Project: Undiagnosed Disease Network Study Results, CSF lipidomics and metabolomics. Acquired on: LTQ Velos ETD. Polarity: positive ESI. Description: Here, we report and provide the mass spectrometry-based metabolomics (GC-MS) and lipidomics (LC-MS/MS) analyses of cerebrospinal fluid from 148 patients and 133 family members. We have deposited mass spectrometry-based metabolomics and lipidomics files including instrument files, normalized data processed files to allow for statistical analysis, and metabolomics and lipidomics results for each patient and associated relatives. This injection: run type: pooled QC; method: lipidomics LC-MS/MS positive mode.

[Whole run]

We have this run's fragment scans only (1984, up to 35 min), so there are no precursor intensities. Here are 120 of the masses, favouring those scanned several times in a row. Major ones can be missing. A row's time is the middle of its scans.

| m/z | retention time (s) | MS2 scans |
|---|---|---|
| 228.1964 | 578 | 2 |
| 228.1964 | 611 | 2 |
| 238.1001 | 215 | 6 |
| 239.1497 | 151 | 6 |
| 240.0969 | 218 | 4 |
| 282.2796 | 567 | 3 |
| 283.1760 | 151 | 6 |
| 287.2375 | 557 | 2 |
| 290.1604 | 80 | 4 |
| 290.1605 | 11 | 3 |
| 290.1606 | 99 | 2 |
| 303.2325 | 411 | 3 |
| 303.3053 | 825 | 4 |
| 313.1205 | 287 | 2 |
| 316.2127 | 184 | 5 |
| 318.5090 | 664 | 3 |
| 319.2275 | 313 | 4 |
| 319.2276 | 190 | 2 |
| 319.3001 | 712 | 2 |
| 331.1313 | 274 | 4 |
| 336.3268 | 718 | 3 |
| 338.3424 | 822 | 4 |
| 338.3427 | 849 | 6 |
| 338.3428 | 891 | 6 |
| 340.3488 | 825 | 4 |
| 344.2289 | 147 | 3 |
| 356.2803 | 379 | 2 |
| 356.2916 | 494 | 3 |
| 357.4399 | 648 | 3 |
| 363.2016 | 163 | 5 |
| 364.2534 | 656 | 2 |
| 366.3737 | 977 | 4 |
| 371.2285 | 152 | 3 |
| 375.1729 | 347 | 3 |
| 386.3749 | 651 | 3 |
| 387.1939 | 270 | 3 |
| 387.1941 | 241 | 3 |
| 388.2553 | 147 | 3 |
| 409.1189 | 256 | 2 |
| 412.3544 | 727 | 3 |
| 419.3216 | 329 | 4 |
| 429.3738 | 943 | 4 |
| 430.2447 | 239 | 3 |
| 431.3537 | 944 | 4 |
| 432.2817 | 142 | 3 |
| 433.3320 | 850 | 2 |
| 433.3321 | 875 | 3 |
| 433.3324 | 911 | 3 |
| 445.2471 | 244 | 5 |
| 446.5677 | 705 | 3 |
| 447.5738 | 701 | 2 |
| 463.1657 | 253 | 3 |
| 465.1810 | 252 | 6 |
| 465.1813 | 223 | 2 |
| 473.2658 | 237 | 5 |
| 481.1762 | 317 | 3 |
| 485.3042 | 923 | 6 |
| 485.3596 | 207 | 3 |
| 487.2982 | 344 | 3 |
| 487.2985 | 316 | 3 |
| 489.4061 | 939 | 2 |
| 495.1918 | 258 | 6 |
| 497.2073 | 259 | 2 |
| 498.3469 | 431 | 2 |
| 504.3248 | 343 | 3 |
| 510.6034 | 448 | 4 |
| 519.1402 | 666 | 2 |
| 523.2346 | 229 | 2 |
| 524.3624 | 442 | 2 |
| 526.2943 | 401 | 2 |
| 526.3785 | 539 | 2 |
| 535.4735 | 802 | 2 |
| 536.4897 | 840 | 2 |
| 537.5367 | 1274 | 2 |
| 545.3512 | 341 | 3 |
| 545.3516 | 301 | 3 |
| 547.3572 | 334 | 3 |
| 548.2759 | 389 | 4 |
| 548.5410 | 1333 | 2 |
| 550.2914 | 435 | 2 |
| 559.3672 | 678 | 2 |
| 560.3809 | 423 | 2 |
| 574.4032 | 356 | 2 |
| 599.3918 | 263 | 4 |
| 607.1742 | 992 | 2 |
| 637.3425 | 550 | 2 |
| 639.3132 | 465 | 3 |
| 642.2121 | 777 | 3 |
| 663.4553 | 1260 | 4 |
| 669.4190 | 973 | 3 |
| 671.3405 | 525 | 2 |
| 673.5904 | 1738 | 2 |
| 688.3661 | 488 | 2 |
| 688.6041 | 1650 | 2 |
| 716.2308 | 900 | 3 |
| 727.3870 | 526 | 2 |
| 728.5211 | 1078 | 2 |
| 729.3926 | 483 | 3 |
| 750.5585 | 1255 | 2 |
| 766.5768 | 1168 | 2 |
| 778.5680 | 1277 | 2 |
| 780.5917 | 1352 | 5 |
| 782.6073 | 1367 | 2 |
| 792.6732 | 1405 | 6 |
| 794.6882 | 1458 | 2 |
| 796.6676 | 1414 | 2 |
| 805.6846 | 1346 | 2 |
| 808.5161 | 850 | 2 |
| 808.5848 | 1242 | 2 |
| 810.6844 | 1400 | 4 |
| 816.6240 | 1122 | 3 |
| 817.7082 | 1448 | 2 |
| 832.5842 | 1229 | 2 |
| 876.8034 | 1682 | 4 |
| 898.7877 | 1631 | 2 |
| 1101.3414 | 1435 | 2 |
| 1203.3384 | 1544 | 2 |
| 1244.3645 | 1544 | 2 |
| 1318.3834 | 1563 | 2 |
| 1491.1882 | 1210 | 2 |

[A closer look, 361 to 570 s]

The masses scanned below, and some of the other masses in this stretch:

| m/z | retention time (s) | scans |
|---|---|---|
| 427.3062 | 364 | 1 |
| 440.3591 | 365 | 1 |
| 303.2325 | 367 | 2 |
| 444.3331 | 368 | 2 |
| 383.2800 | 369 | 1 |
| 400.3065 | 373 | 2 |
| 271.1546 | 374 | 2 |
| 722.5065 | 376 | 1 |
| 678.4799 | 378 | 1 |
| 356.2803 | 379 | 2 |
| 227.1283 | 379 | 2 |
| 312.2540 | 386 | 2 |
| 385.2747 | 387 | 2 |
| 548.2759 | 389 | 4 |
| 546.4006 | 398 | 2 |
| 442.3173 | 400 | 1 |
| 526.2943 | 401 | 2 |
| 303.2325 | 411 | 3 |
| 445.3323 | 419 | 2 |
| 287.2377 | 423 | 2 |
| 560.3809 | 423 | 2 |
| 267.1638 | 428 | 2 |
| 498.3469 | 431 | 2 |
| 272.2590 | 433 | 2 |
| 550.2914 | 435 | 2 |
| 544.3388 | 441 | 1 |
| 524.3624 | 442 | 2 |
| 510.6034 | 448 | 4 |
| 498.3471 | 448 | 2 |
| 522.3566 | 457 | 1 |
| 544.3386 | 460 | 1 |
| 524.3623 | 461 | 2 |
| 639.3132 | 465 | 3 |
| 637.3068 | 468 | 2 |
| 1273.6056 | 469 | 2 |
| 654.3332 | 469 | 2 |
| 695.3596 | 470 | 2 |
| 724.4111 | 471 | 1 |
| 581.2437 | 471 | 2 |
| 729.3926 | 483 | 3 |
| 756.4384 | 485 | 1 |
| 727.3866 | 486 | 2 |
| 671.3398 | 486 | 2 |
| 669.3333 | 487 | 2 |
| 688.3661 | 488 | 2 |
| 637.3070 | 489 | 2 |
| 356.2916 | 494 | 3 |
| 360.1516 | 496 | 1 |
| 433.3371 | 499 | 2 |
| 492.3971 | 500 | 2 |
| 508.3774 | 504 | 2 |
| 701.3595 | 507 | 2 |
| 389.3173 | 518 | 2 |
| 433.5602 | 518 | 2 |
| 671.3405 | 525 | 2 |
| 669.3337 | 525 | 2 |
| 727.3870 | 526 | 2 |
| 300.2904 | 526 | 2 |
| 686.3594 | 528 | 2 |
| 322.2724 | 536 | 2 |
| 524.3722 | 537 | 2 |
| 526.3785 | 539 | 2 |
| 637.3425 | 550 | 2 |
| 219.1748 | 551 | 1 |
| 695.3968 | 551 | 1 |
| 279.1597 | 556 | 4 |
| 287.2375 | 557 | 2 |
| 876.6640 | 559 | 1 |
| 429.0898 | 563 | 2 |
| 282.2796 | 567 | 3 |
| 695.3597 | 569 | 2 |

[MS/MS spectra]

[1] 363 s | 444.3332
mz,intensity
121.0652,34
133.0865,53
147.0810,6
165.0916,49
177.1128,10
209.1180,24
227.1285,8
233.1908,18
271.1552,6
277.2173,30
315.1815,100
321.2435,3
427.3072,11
The ion is C24H46NO6+. Likely class: Benzene and substituted derivatives.
Peaks: 121.0652: C8H9O+; 147.0810: C10H11O+; 165.0916: C10H13O2+; 209.1180: C12H17O3+; 227.1285: C12H19O4+; 233.1908: C16H25O+; 271.1552: C14H23O5+; 315.1815: C16H27O6+; 427.3072: C24H43O6+ (NH3 lost)

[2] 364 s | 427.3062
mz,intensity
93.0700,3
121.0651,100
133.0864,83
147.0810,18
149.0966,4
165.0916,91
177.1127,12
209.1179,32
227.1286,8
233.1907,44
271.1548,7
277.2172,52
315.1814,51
[M+H]+ of C24H42O6; best candidate, uncertain: CC(C)(C)CC(C)(C)c1ccc(OCCOCCOCCOCCOCCO)cc1. Likely class: Benzene and substituted derivatives.
Chance of each structure for C24H42O6 [M+H]+: CC(C)(C)CC(C)(C)c1ccc(OCCOCCOCCOCCOCCO)cc1: 0.69; CCCCCC(C)(C)c1ccc(OCCOCCOCCOCCOCCO)cc1: 0.04; other: 0.27
Peaks: 121.0651: C8H9O+; 147.0810: C10H11O+; 165.0916: C10H13O2+; 209.1179: C12H17O3+; 227.1286: C12H19O4+; 233.1907: C16H25O+; 271.1548: C14H23O5+; 277.2172: C18H29O2+; 315.1814: C16H27O6+

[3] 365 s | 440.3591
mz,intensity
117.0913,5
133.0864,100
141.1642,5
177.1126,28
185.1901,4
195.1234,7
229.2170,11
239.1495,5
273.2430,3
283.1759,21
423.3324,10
Likely formula C22H46O7 ([M+NH4]+, ion C22H50NO7+). Likely class: Organooxygen compounds.
Chance of each structure for C22H46O7 [M+NH4]+: CCCCCCCCCCOCCOCCOCCOCCOCCOCCO: 0.48; CC(C)CCCCCCCOCCOCCOCCOCCOCCOCCO: 0.05; other: 0.47
Peaks: 117.0913: C6H13O2+; 133.0864: C6H13O3+; 141.1642: C10H21+; 177.1126: C8H17O4+; 195.1234: C8H19O5+; 229.2170: C14H29O2+; 239.1495: C10H23O6+; 283.1759: C12H27O7+; 423.3324: C22H47O7+ (NH3 lost)

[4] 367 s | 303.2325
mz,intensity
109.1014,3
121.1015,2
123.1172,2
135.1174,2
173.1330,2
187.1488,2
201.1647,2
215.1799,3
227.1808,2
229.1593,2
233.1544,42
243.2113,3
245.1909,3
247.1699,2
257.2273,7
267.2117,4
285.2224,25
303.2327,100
The ion is C20H31O2+.
Peaks: 109.1014: C8H13+; 121.1015: C9H13+; 123.1172: C9H15+; 135.1174: C10H15+; 173.1330: C13H17+; 187.1488: C14H19+; 201.1647: C15H21+; 215.1799: C16H23+ (C4H8O2 lost); 227.1808: C17H23+ (C3H8O2 lost); 229.1593: C16H21O+ (C4H10O lost); 233.1544: C15H21O2+ (C5H10 lost); 243.2113: C18H27+ (C2H4O2 lost); 245.1909: C17H25O+ (C3H6O lost); 247.1699: C16H23O2+ (C4H8 lost); 257.2273: C19H29+ (CH2O2 lost); 267.2117: C20H27+ (2 H2O lost); 285.2224: C20H29O+ (H2O lost); 303.2327: C20H31O2+ precursor

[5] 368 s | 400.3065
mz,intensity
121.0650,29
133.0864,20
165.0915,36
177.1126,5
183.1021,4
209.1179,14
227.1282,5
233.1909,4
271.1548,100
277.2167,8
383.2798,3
The ion is C22H42NO5+.
Peaks: 121.0650: C8H9O+; 165.0915: C10H13O2+; 183.1021: C10H15O3+; 209.1179: C12H17O3+; 227.1282: C12H19O4+; 271.1548: C14H23O5+

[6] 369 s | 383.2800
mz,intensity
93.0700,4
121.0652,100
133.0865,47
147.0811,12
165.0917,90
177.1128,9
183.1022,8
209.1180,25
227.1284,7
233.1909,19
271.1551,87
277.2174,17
The ion is C22H39O5+. Likely class: Benzene and substituted derivatives.
Peaks: 93.0700: C7H9+; 121.0652: C8H9O+; 147.0811: C10H11O+; 165.0917: C10H13O2+; 183.1022: C10H15O3+; 209.1180: C12H17O3+; 227.1284: C12H19O4+; 233.1909: C16H25O+; 271.1551: C14H23O5+; 277.2174: C18H29O2+

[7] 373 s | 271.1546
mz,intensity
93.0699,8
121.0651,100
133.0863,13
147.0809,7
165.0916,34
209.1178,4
The ion is C14H23O5+. Likely class: Phenol ethers.
Peaks: 93.0699: C7H9+; 121.0651: C8H9O+; 133.0863: C6H13O3+; 147.0809: C10H11O+; 165.0916: C10H13O2+

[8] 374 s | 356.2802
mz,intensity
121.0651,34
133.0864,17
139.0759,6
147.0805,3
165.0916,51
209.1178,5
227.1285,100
The ion is C20H38NO4+.
Peaks: 121.0651: C8H9O+; 139.0759: C8H11O2+; 165.0916: C10H13O2+; 227.1285: C12H19O4+

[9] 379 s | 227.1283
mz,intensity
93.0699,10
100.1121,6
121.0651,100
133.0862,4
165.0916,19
Likely formula C12H18O4 ([M+H]+, ion C12H19O4+).
Chance of each structure for C12H18O4 [M+H]+: 2-[2-(2-phenoxyethoxy)ethoxy]ethanol, OCCOCCOCCOc1ccccc1: 0.24; other: 0.76
Peaks: 93.0699: C7H9+; 121.0651: C8H9O+; 165.0916: C10H13O2+ (C2H6O2 lost)

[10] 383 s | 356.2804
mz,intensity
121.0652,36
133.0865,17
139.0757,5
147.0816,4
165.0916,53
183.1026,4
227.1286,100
The ion is C20H38NO4+. Likely class: Benzene and substituted derivatives.
Peaks: 121.0652: C8H9O+; 139.0757: C8H11O2+; 165.0916: C10H13O2+; 183.1026: C10H15O3+; 227.1286: C12H19O4+

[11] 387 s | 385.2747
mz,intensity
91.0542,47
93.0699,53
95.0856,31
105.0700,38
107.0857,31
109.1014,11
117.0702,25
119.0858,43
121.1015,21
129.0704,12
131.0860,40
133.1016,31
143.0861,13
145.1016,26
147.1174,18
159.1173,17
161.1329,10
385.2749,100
The ion is C25H37O3+.
Peaks: 91.0542: C7H7+; 93.0699: C7H9+; 95.0856: C7H11+; 105.0700: C8H9+; 107.0857: C8H11+; 109.1014: C8H13+; 117.0702: C9H9+; 119.0858: C9H11+; 121.1015: C9H13+; 129.0704: C10H9+; 131.0860: C10H11+; 133.1016: C10H13+; 143.0861: C11H11+; 145.1016: C11H13+; 147.1174: C11H15+; 159.1173: C12H15+; 161.1329: C12H17+; 385.2749: C25H37O3+ precursor

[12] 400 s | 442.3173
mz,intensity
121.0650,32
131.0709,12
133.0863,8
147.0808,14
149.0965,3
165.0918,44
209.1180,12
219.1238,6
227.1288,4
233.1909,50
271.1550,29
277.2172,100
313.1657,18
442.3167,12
Likely formula C24H40O6 ([M+NH4]+, ion C24H44NO6+). Likely class: Benzene and substituted derivatives.
Peaks: 121.0650: C8H9O+; 131.0709: C6H11O3+; 147.0808: C10H11O+; 165.0918: C10H13O2+; 209.1180: C12H17O3+; 219.1238: C10H19O5+; 227.1288: C12H19O4+; 233.1909: C16H25O+; 271.1550: C14H23O5+; 277.2172: C18H29O2+; 313.1657: C16H25O6+; 442.3167: C24H44NO6+ precursor

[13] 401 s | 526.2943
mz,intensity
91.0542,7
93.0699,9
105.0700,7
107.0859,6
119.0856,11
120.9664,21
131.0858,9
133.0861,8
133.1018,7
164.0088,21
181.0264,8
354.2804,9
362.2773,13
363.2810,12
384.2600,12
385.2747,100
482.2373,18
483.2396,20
LPE 22:6, C27H44NO7P, [M+H]+; lysophosphatidylethanolamine by its class-specific fragments. Double-bond position and branching are not determined.
Peaks: 91.0542: C7H7+; 93.0699: C7H9+; 105.0700: C8H9+; 107.0859: C8H11+; 119.0856: C9H11+; 131.0858: C10H11+; 133.1018: C10H13+; 181.0264: C5H10O5P+; 354.2804: C24H36NO+; 385.2747: C25H37O3+; 483.2396: C24H38NO7P+•

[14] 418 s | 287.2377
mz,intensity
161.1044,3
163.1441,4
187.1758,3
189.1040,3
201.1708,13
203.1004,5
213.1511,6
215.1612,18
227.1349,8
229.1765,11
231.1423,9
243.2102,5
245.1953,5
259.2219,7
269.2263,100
The ion is C20H31O+.
Chance of each structure: Drostanolone, CC1CC2(C)C(CCC3C4CCC(O)C4(C)CCC32)CC1=O as [M+H-H2O]+: 0.07; CC1CCCC2(C)C1=CCC1C3CCC(=O)C3(C)CCC12 as [M+H]+: 0.03; other: 0.90
Peaks: 269.2263: C20H29+ (H2O lost)

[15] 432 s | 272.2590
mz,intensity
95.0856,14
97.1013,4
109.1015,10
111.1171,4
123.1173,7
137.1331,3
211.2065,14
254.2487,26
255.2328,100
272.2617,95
Tentative: Myristoyl Ethanolamide (C16H33NO2, [M+H]+), CCCCCCCCCCCCCC(=O)NCCO, or a close isomer. Branching and double-bond position are not determined by this spectrum. Belongs to Organic nitrogen compounds > Organonitrogen compounds.
Peaks: 95.0856: C7H11+; 97.1013: C7H13+; 109.1015: C8H13+; 111.1171: C8H15+; 123.1173: C9H15+; 211.2065: C14H27O+ (C2H7NO lost); 254.2487: C16H32NO+ (H2O lost); 255.2328: C16H31O2+ (NH3 lost); 272.2617: C16H34NO2+ precursor

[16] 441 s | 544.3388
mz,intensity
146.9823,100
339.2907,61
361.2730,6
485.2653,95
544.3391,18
Likely formula C26H52NO7P ([M+Na]+, ion C26H52NNaO7P+). Likely class: Glycerophospholipids.
Peaks: 146.9823: C2H5NaO4P+; 339.2907: C21H39O3+; 361.2730: C21H38NaO3+; 485.2653: C23H43NaO7P+ (C3H9N lost); 544.3391: C26H52NNaO7P+ precursor

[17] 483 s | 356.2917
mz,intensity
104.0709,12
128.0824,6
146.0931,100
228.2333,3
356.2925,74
Likely formula C19H37N3O3 ([M+H]+, ion C19H38N3O3+).
Chance of each structure for C19H37N3O3 [M+H]+: CCCCCCCCCCCCCC(=O)NC(=N)N(C)CC(=O)OC (in silico): 0.15; other: 0.85
Peaks: 104.0709: C4H10NO2+; 128.0824: C5H10N3O+; 146.0931: C5H12N3O2+; 356.2925: C19H38N3O3+ precursor

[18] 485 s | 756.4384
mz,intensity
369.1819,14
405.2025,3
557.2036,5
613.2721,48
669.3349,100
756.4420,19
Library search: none. Candidate ion formulas, none certain: C48H58N3O5+, score 0.10.

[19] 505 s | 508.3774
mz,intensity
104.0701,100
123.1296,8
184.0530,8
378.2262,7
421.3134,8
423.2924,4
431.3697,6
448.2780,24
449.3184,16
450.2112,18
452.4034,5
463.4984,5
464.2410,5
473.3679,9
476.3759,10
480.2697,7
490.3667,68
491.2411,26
Tentative composition C26H55NO6P+.
Peaks: 104.0701: C4H10NO2+; 490.3667: C26H53NO5P+ (H2O lost)

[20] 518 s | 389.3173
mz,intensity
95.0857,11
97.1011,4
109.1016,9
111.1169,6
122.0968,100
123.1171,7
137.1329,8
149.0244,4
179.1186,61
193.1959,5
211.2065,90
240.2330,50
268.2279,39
Likely formula C24H40N2O2 ([M+H]+, ion C24H41N2O2+).
Peaks: 95.0857: C7H11+; 97.1011: C7H13+; 109.1016: C8H13+; 111.1169: C8H15+; 122.0968: C8H12N+; 123.1171: C9H15+; 137.1329: C10H17+; 179.1186: C10H15N2O+; 193.1959: C14H25+; 211.2065: C14H27O+; 240.2330: C15H30NO+; 268.2279: C16H30NO2+

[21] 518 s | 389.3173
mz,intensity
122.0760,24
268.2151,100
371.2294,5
Tentative composition C24H41N2O2+.

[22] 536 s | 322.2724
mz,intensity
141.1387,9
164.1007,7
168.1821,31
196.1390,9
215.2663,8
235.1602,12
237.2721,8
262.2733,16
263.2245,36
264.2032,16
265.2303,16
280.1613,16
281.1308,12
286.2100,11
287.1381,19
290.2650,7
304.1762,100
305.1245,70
The ion is C18H37NNaO2+. Another ion of the same compound would help confirm this.

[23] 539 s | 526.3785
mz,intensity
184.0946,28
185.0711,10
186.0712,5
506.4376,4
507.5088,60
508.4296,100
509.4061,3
The ion is C26H55NO7P+. What was isolated is the M+2 isotope of that ion.

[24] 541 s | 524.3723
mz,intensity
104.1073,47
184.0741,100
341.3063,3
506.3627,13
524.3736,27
lysophosphatidylcholine; LPC 18:0; C26H54NO7P; [M+H]+.
Peaks: 104.1073: C5H14NO+; 184.0741: C5H15NO4P+; 506.3627: C26H53NO6P+ (H2O lost); 524.3736: C26H55NO7P+ precursor

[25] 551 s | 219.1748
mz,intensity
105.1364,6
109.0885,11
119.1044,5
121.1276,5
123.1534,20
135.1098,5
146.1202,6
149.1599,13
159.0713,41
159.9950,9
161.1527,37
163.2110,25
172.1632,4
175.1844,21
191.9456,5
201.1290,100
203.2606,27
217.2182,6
Tentative composition C15H23O+. A better scan would help confirm this.

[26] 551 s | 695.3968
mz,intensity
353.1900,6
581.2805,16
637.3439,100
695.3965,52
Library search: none. Candidate ion formulas, none certain: C32H59N2O14+, score 0.08.

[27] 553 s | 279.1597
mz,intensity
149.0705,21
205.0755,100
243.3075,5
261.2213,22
The ion is C16H23O4+. A better scan would help confirm this. Some main peaks are unassigned, so the spectrum may be mixed.

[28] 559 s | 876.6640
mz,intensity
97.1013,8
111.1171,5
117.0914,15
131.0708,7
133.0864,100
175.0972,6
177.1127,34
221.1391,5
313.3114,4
Likely formula C44H90O15 ([M+NH4]+, ion C44H94NO15+). Likely class: Organooxygen compounds.
Chance of each structure for C44H90O15 [M+NH4]+: CCCCCCCCCCCCCCCCOCCOCCOCCOCCOCCOCCOCCOCCOCCOCCOCCOCCOCCOCCO: 0.48; other: 0.52
Peaks: 97.1013: C7H13+; 111.1171: C8H15+; 117.0914: C6H13O2+; 131.0708: C6H11O3+; 133.0864: C6H13O3+; 175.0972: C8H15O4+; 177.1127: C8H17O4+; 221.1391: C10H21O5+

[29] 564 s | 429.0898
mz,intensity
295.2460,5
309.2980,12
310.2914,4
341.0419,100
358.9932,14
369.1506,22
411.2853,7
Reads as siloxane background ion. A better scan would help confirm this.

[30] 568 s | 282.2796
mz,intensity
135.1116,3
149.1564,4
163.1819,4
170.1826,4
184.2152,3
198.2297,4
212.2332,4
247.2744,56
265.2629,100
The ion is C18H36NO+. A better scan would help confirm this. Some main peaks are unassigned, so the spectrum may be mixed.

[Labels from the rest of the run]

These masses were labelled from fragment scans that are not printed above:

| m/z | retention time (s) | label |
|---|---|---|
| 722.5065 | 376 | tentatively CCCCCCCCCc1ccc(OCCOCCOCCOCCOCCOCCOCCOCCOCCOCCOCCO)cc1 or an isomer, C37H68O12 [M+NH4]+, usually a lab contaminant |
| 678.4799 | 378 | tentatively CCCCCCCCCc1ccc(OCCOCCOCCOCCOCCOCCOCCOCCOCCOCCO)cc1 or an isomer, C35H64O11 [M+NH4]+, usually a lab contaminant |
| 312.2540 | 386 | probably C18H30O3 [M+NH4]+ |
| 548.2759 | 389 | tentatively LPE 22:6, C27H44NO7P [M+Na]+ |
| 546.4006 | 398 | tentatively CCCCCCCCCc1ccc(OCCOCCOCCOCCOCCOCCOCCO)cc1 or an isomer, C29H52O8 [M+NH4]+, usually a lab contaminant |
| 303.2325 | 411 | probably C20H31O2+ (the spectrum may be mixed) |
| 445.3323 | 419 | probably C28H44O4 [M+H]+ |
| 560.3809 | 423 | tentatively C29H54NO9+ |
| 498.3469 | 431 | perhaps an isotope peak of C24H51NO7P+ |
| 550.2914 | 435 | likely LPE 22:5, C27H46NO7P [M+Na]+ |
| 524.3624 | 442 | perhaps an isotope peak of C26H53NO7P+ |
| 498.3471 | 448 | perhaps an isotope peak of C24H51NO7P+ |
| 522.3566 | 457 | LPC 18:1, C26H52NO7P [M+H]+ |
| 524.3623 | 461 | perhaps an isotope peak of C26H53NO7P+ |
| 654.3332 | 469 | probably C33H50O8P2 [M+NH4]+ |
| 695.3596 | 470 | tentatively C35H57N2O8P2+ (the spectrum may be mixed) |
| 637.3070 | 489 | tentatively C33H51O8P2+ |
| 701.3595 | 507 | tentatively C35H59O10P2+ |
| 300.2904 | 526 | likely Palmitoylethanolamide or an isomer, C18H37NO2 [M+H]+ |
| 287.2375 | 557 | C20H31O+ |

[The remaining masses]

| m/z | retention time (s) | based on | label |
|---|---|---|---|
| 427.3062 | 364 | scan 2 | tentatively CC(C)(C)CC(C)(C)c1ccc(OCCOCCOCCOCCOCCO)cc1, C24H42O6 [M+H]+, usually a lab contaminant |
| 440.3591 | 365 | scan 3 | probably C22H46O7 [M+NH4]+ |
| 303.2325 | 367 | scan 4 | C20H31O2+ |
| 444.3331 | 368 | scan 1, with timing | probably [M+NH4]+ of the molecule that gives 427.3062 (tentatively CC(C)(C)CC(C)(C)c1ccc(OCCOCCOCCOCCOCCO)cc1), usually a lab contaminant |
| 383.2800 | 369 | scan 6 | C22H39O5+ |
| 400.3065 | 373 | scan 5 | C22H42NO5+ |
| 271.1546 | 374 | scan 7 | C14H23O5+ |
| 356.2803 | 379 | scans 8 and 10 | C20H38NO4+ |
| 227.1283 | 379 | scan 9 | probably C12H18O4 [M+H]+ |
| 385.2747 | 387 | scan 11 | C25H37O3+ |
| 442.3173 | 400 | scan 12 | probably C24H40O6 [M+NH4]+ |
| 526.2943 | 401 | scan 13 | LPE 22:6, C27H44NO7P [M+H]+ |
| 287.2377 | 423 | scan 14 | C20H31O+ |
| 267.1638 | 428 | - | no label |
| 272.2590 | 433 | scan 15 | tentatively Myristoyl Ethanolamide or an isomer, C16H33NO2 [M+H]+ |
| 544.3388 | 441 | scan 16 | probably C26H52NO7P [M+Na]+ |
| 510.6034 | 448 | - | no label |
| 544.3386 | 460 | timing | probably [M+Na]+ of the molecule that gives 522.3566 (LPC 18:1) |
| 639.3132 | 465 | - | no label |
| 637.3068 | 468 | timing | probably [M+H]+ of the molecule that gives 654.3332 (C33H50O8P2) |
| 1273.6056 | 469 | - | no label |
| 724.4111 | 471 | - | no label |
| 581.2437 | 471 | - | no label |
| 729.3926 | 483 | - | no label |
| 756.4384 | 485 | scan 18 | no label |
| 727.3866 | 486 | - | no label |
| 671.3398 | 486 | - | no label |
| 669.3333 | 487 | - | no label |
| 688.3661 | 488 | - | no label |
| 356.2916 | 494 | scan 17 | probably C19H37N3O3 [M+H]+ |
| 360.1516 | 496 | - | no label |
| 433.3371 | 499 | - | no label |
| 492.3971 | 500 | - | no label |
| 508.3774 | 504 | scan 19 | tentatively C26H55NO6P+ |
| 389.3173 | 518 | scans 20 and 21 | probably C24H40N2O2 [M+H]+ |
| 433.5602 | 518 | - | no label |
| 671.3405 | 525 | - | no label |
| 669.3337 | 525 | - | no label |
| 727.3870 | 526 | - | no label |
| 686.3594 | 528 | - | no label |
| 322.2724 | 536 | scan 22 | probably C18H37NNaO2+ |
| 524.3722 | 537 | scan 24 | LPC 18:0, C26H54NO7P [M+H]+ |
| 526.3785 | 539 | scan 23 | perhaps an isotope peak of C26H55NO7P+ |
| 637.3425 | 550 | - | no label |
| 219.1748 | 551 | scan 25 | tentatively C15H23O+ |
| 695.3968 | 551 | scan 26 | no label |
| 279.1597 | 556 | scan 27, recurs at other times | probably C16H23O4+ (the spectrum may be mixed) (perhaps background, or a peak's tail) |
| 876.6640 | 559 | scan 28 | probably C44H90O15 [M+NH4]+ |
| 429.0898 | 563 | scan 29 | probably a siloxane background ion |
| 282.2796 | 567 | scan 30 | probably C18H36NO+ (the spectrum may be mixed) |
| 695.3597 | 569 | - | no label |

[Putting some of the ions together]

- At 364 s, 2 masses probably come from one molecule, tentatively CC(C)(C)CC(C)(C)c1ccc(OCCOCCOCCOCCOCCO)cc1 (C24H42O6), usually a lab contaminant: 427.3062 [M+H]+ and 444.3331 [M+NH4]+.
- At 457 s, 2 masses probably come from one molecule, LPC 18:1 (C26H52NO7P): 522.3566 [M+H]+ and 544.3386 [M+Na]+.
- At 469 s, 2 masses probably come from one molecule, C33H50O8P2: 654.3332 [M+NH4]+ and 637.3068 [M+H]+.